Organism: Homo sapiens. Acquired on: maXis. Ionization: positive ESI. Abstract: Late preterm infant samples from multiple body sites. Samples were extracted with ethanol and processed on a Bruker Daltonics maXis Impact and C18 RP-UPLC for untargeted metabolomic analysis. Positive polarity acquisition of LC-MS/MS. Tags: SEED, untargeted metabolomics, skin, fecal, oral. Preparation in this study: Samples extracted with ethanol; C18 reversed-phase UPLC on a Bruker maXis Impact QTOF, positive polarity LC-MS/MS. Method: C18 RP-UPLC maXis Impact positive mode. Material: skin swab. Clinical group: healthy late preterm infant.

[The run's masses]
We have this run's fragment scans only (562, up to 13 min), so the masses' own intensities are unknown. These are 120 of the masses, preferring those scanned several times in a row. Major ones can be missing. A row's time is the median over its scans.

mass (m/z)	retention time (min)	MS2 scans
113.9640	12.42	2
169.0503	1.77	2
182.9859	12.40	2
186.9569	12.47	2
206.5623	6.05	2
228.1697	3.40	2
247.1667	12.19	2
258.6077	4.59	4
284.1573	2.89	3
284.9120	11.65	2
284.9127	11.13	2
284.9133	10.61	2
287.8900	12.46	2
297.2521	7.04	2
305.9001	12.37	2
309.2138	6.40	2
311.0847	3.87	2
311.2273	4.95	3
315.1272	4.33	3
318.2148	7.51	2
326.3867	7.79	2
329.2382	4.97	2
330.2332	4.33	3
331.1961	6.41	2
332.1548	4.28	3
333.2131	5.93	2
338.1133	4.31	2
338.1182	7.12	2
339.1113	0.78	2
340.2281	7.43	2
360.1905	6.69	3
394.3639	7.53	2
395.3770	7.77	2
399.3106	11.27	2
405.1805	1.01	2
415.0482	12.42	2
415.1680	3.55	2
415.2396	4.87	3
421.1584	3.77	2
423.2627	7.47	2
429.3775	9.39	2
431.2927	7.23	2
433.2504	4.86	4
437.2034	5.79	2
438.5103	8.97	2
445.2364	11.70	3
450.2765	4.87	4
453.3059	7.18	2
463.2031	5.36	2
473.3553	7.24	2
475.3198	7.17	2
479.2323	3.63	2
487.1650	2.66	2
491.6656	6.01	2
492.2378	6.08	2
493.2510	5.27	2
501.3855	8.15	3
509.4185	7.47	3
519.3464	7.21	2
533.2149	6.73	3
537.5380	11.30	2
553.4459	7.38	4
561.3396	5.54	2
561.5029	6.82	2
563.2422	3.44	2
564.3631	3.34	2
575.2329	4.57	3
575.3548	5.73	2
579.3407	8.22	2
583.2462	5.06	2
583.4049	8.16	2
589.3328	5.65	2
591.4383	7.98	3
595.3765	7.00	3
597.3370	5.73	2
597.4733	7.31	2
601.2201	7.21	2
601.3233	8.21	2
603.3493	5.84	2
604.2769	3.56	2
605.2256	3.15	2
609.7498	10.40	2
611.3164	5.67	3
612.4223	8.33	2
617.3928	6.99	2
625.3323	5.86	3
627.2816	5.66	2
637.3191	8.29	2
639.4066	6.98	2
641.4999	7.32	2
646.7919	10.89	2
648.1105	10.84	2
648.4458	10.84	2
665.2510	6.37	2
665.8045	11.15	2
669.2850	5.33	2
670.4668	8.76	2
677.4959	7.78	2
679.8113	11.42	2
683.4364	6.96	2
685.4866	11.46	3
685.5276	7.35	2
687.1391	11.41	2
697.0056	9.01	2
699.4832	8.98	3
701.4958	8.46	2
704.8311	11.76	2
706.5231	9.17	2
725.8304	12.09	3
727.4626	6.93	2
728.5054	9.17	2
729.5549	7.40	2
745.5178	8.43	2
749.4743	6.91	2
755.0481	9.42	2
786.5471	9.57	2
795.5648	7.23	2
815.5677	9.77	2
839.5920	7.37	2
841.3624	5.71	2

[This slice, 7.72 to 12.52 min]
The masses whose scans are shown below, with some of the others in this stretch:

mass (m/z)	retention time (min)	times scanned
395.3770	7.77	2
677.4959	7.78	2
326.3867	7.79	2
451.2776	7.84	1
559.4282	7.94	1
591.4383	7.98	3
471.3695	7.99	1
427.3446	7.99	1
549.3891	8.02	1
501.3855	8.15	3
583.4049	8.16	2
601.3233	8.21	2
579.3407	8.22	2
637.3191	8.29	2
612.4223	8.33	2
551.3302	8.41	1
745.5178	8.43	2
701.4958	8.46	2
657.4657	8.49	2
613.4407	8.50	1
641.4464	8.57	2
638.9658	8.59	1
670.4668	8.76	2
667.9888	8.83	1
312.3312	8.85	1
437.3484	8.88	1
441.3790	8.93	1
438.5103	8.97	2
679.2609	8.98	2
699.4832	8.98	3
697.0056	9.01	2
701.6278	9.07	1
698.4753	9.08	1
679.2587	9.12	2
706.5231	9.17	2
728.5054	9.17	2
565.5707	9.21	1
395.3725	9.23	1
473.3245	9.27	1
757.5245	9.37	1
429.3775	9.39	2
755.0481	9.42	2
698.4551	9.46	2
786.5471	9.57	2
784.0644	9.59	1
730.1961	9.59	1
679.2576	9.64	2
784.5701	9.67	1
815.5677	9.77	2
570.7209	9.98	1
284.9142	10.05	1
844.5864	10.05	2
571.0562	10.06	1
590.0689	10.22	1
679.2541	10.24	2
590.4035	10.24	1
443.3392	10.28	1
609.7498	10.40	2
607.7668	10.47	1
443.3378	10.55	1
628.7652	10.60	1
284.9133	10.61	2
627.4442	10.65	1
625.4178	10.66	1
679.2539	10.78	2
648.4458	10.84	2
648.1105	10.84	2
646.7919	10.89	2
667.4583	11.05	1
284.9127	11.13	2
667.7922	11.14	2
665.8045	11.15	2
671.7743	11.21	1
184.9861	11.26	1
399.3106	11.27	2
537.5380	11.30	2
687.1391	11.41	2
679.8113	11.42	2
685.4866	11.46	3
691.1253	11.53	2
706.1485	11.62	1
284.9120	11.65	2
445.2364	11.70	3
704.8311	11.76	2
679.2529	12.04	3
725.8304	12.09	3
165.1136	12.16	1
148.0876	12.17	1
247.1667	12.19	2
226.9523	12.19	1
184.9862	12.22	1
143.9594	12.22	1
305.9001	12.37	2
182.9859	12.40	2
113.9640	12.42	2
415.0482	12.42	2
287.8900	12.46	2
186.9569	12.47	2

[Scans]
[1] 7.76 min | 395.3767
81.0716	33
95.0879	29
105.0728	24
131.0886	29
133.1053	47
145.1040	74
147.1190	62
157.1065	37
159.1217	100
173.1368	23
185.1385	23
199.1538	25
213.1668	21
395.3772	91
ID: By mass alone: 81.0716 C6H9+.

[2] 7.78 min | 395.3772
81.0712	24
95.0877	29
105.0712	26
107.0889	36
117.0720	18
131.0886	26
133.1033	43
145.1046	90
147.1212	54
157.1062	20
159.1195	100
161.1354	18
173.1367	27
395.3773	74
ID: By mass alone: 81.0712 C6H9+.

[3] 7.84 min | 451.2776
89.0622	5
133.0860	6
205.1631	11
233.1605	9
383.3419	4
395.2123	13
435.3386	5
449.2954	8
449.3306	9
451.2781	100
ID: Best ion formula, uncertain: C27H40NaO4+. Another ion of the same compound would help confirm this.

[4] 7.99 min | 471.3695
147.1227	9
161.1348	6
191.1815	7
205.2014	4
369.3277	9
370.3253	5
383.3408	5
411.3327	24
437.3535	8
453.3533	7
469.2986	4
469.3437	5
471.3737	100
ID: Best ion formula, uncertain: C27H51O6+. This scan alone may not settle the call.

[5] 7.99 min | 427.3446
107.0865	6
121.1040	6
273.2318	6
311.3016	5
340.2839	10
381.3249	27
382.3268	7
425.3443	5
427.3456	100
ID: Tentative formulas, best first: C26H43N4O+ 0.12. By mass alone: 107.0865 C8H11+.

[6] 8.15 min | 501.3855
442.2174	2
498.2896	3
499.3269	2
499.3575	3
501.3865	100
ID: Best ion formula, uncertain: C30H54NaO4+. Another ion of the same compound would help confirm this.

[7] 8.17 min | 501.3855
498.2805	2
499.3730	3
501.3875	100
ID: Best ion formula, uncertain: C30H54NaO4+. Another ion of the same compound would help confirm this.

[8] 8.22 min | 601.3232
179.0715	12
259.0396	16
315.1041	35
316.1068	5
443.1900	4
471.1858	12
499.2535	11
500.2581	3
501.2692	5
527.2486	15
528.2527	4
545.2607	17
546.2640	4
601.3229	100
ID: Tentative formulas, best first: C30H49O12+ 0.32. Mass differences fit C4H8 to 545.2607.

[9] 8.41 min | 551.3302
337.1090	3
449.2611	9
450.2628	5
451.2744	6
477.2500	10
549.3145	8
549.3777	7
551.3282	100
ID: Likely formula C33H43FN2O4 ([M+H]+, ion C33H44FN2O4+). This scan alone may not settle the call. Estimated probability 0.70.
Possible structures for C33H43FN2O4 [M+H]+ (probability):
Cc1nc2c(cc(C3CCC(C)(C)CC3)n2C)c(-c2cc(F)c3c(c2C)CCCO3)c1C(OC(C)(C)C)C(=O)O: 0.27
not listed: 0.73

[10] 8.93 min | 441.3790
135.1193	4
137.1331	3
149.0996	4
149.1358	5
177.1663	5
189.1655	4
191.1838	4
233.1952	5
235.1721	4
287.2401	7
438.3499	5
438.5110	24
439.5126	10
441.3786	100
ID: No confident match or formula.

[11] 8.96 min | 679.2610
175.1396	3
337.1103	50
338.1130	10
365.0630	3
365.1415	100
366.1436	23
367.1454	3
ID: Tentative formulas, best first: C33H43O15+ 0.42.

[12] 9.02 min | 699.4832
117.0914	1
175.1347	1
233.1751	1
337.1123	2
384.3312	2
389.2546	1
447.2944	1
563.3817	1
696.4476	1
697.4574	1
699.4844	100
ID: Best ion formula, uncertain: C38H69NO8P+. What was isolated is the M+1 isotope of that ion.

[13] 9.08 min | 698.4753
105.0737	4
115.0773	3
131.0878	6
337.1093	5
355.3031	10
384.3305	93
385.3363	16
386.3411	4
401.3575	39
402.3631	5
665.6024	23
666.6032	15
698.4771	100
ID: Likely formula C38H68NO8P ([M+H]+, ion C38H69NO8P+). This scan alone may not settle the call. Estimated probability 0.73.

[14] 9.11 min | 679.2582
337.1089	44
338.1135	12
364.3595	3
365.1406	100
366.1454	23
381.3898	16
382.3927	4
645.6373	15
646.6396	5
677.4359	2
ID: Tentative formulas, best first: C33H43O15+ 0.42.

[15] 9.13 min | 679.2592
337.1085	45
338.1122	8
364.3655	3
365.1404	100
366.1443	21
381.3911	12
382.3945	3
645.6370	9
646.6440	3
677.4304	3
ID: Tentative formulas, best first: C33H43O15+ 0.40.

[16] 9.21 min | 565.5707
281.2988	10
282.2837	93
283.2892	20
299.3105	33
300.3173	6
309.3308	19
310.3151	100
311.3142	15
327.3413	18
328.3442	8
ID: The ion is C36H73N2O2+. This scan alone may not settle the call. Much of the strong signal is not assigned to this ion.

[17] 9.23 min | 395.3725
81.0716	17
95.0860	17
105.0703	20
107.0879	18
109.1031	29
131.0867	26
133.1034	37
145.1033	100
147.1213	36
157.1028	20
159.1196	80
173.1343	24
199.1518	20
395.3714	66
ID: Best ion formula, uncertain: C29H47+. This scan alone may not settle the call. Estimated probability 0.83.
Possible structures (probability):
Ikshusterol, CCC(CCC(C)C1CCC2C3C(O)C=C4CC(O)CCC4(C)C3CCC12C)C(C)C as [M+H-2H2O]+: 0.13
Stigmast-4-ene-3,6-diol, CCC(CCC(C)C1CCC2C3CC(O)C4=CC(O)CCC4(C)C3CCC12C)C(C)C as [M+H-2H2O]+: 0.03
CCC(CCC(C)C1CCC2C3C=CC4=CC=CCC4(C)C3CCC12C)C(C)C as [M+H]+: 0.03
not listed: 0.81

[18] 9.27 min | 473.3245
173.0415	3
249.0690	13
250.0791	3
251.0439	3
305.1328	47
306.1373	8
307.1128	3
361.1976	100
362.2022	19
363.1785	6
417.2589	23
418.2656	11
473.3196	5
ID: Best ion formula, uncertain: C29H46O3P+. This scan alone may not settle the call. Estimated probability 0.75.
Possible structures for C29H45O3P [M+H]+ (probability):
CC(C)(C)c1ccc(OP(C)(=O)Oc2ccc(C(C)(C)C)cc2C(C)(C)C)c(C(C)(C)C)c1: 0.18
bis(2,4-ditert-butylphenyl) methyl phosphite, COP(Oc1ccc(C(C)(C)C)cc1C(C)(C)C)Oc1ccc(C(C)(C)C)cc1C(C)(C)C: 0.10
Cc1cc(C(C)(C)C)c(OP(O)Oc2ccc(C(C)(C)C)cc2C(C)(C)C)c(C(C)(C)C)c1: 0.08
not listed: 0.64

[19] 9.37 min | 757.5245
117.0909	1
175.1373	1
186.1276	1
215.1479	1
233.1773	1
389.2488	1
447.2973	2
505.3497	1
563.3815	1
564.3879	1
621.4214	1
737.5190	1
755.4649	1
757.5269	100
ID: Best ion formula, uncertain: C42H75N2NaO6P+. Another ion of the same compound would help confirm this. Estimated probability 0.87.

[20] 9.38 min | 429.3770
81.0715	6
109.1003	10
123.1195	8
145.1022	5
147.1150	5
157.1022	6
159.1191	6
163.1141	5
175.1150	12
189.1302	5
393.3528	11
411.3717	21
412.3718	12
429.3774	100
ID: The ion is C29H49O2+. This scan alone may not settle the call.

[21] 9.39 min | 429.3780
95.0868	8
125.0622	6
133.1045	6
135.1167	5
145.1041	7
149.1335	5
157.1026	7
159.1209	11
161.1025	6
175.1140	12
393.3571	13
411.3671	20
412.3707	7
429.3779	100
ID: [M+H]+ of C29H48O2; a weak lead is CCC(CCC(C)C1CCC2C3C(=O)C=C4CC(O)CCC4(C)C3CCC12C)C(C)C or something close to it. Estimated probability 0.51.
Possible structures for C29H48O2 [M+H]+ (probability):
CCC(CCC(C)C1CCC2C3C(=O)C=C4CC(O)CCC4(C)C3CCC12C)C(C)C: 0.35
CCC(CCC(C)C1CCC2C3C(C=O)=C4CC(O)CCC4(C)C3CCC12C)C(C)C: 0.07
Stigmastane-3,6-dione, CCC(CCC(C)C1CCC2C3CC(=O)C4CC(=O)CCC4(C)C3CCC12C)C(C)C: 0.05
not listed: 0.53

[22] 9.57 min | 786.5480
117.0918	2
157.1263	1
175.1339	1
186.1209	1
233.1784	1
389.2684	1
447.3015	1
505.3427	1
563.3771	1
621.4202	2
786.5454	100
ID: A weak lead: PC O-36:6, C44H78NO7P, [M+Na]+. Another ion of the same compound would help confirm this. Estimated probability 0.66.

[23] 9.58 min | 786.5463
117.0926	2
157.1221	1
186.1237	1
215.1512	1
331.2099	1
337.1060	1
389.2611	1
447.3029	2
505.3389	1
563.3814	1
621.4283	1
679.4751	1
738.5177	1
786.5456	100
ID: A weak lead: PC O-36:6, C44H78NO7P, [M+Na]+. Another ion of the same compound would help confirm this. Estimated probability 0.69.

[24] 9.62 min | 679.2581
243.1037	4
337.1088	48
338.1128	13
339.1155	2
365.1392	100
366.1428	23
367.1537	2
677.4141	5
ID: Tentative formulas, best first: C33H43O15+ 0.32.

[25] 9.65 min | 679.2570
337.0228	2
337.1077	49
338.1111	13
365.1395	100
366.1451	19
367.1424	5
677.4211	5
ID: Tentative formulas, best first: C33H43O15+ 0.27; C31H44NaO15+ 0.10.

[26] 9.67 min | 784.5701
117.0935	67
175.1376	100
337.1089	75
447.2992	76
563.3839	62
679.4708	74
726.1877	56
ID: Best ion formula, uncertain: C44H83NO6PS+. This scan alone may not settle the call.

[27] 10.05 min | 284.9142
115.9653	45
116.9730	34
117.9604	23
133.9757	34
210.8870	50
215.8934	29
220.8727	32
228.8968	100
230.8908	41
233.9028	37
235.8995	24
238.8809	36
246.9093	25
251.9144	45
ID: Likely inorganic or metal-containing ion. Estimated probability 0.80.

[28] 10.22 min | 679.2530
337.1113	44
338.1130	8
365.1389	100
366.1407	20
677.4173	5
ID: Tentative formulas, best first: C40H39O10+ 0.09.

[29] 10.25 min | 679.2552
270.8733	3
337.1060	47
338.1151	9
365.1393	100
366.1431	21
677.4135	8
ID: Tentative formulas, best first: C40H39O10+ 0.20.

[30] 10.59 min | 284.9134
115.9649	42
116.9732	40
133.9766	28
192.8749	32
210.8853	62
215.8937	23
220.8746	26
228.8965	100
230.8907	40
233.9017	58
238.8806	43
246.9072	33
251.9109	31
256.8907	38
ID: Likely inorganic or metal-containing ion. Estimated probability 0.80.

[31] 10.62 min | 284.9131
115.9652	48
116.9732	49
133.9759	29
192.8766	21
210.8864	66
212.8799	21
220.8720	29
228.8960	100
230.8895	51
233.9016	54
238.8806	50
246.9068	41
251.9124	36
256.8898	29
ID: Likely inorganic or metal-containing ion. Estimated probability 0.80.

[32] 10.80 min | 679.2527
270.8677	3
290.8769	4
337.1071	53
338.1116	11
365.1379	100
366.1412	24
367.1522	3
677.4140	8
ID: Tentative formulas, best first: C40H39O10+ 0.31.

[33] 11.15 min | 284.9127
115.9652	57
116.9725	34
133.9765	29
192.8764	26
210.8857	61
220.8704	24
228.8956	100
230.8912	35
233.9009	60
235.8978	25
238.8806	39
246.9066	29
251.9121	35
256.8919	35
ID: Likely inorganic or metal-containing ion. Estimated probability 0.80.

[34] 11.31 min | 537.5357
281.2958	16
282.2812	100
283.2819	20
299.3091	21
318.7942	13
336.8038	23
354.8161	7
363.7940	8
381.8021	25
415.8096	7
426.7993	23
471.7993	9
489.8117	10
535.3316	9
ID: [M+H]+ of C34H68N2O2; a weak lead is N-[2-(hexadecanoylamino)ethyl]hexadecanamide, CCCCCCCCCCCCCCCC(=O)NCCNC(=O)CCCCCCCCCCCCCCC or something close to it. Estimated probability 0.65.

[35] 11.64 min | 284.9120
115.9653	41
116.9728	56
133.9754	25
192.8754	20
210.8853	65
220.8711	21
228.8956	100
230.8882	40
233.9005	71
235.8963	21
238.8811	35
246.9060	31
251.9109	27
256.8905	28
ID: Likely inorganic or metal-containing ion. Estimated probability 0.80.

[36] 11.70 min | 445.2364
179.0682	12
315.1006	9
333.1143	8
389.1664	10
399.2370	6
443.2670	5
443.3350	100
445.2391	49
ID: Best ion formula, uncertain: C20H39NaO7P+.

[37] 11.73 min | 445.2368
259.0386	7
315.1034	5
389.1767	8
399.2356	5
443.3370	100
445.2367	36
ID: Best ion formula, uncertain: C20H39NaO7P+. This scan alone may not settle the call. Much of the strong signal is not assigned to this ion.

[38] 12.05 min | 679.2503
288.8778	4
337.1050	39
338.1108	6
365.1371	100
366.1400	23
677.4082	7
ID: Tentative formulas, best first: C29H43O18+ 0.11; C33H40N2NaO12+ 0.09; C40H39O10+ 0.09.

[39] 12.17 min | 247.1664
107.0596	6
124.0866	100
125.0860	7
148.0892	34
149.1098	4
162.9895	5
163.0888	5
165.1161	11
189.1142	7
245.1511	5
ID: [2M+H]+ of C6H9N3; best candidate, uncertain: 2-amino-4,6-dimethylpyrimidine, Cc1cc(C)nc(N)n1. Another ion of the same compound would help confirm this. Estimated probability 0.56.

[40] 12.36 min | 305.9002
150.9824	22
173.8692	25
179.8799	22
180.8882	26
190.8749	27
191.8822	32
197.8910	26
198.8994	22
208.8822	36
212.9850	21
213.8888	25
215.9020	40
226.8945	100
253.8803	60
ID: Likely inorganic or metal-containing ion. Estimated probability 0.80.

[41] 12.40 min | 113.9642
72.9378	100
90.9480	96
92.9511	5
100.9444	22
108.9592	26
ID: Likely inorganic or metal-containing ion. Estimated probability 0.80.

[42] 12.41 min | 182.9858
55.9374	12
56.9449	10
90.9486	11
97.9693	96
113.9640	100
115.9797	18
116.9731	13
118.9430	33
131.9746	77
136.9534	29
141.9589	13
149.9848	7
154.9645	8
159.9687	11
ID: Likely inorganic or metal-containing ion. Estimated probability 0.80.

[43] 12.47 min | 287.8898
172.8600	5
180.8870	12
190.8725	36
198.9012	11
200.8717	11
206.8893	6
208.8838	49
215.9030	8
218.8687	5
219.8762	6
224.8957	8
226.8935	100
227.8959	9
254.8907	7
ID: Likely inorganic or metal-containing ion. Estimated probability 0.80.

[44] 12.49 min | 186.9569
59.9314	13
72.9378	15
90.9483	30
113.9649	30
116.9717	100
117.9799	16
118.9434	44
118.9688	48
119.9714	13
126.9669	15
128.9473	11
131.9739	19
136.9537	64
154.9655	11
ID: Likely inorganic or metal-containing ion. Estimated probability 0.80.

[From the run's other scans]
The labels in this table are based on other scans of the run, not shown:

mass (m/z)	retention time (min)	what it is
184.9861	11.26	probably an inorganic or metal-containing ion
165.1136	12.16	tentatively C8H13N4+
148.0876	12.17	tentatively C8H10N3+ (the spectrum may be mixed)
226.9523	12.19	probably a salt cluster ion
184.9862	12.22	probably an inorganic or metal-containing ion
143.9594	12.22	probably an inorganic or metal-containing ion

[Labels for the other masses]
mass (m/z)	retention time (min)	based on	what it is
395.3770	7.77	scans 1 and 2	unknown
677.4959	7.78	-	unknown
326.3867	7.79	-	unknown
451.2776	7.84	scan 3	tentatively C27H40NaO4+
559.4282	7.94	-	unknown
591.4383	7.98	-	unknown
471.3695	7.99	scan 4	tentatively C27H51O6+
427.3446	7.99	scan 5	unknown
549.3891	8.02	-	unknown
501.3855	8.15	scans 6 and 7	tentatively C30H54NaO4+
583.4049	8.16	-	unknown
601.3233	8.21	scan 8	unknown
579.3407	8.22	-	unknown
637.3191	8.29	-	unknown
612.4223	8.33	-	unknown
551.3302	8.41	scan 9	probably C33H43FN2O4 [M+H]+
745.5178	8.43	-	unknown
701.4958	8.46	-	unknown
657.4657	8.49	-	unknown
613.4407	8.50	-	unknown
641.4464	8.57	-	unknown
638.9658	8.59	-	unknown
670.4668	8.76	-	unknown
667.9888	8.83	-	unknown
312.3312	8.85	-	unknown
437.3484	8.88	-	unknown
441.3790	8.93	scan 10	unknown
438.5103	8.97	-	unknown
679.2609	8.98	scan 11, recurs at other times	unknown (perhaps background, or a peak's tail)
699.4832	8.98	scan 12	perhaps an isotope peak of C38H69NO8P+
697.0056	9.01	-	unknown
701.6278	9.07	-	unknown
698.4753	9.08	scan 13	probably C38H68NO8P [M+H]+
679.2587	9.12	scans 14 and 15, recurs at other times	unknown (perhaps background, or a peak's tail)
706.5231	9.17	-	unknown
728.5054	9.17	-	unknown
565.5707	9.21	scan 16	probably C36H73N2O2+ (the spectrum may be mixed)
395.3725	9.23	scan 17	tentatively C29H47+
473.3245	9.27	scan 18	tentatively C29H46O3P+
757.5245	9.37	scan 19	tentatively C42H75N2NaO6P+
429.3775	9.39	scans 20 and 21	tentatively CCC(CCC(C)C1CCC2C3C(=O)C=C4CC(O)CCC4(C)C3CCC12C)C(C)C or an isomer, C29H48O2 [M+H]+
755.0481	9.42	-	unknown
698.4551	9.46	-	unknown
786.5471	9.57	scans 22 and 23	tentatively PC O-36:6, C44H78NO7P [M+Na]+
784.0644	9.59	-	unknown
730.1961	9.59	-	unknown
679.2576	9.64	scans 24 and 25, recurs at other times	unknown (perhaps background, or a peak's tail)
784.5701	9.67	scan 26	tentatively C44H83NO6PS+
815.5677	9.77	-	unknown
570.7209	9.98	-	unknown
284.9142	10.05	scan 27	probably an inorganic or metal-containing ion
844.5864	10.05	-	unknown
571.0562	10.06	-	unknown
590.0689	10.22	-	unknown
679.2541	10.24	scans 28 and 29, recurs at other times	unknown (perhaps background, or a peak's tail)
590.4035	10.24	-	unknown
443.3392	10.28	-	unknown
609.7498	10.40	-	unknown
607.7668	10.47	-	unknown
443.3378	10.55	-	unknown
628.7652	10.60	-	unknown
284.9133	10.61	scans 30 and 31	probably an inorganic or metal-containing ion
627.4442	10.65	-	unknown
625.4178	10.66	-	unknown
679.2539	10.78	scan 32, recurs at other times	unknown (perhaps background, or a peak's tail)
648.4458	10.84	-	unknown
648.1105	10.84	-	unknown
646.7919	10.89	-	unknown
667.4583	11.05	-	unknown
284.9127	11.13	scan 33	probably an inorganic or metal-containing ion
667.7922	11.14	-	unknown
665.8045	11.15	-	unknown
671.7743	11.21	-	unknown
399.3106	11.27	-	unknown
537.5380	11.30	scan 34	tentatively N-[2-(hexadecanoylamino)ethyl]hexadecanamide or an isomer, C34H68N2O2 [M+H]+, usually a lab contaminant
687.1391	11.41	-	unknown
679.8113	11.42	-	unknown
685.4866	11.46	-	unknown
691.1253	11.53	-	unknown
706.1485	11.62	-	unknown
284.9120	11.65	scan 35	probably an inorganic or metal-containing ion
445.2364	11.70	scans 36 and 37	tentatively C20H39NaO7P+
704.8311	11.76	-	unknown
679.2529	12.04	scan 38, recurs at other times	unknown (perhaps background, or a peak's tail)
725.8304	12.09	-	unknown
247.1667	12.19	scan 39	tentatively 2-amino-4,6-dimethylpyrimidine, C6H9N3 [2M+H]+
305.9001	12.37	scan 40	probably an inorganic or metal-containing ion
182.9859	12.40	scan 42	probably an inorganic or metal-containing ion
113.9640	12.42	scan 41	probably an inorganic or metal-containing ion
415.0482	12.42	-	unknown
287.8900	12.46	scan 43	probably an inorganic or metal-containing ion
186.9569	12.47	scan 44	probably an inorganic or metal-containing ion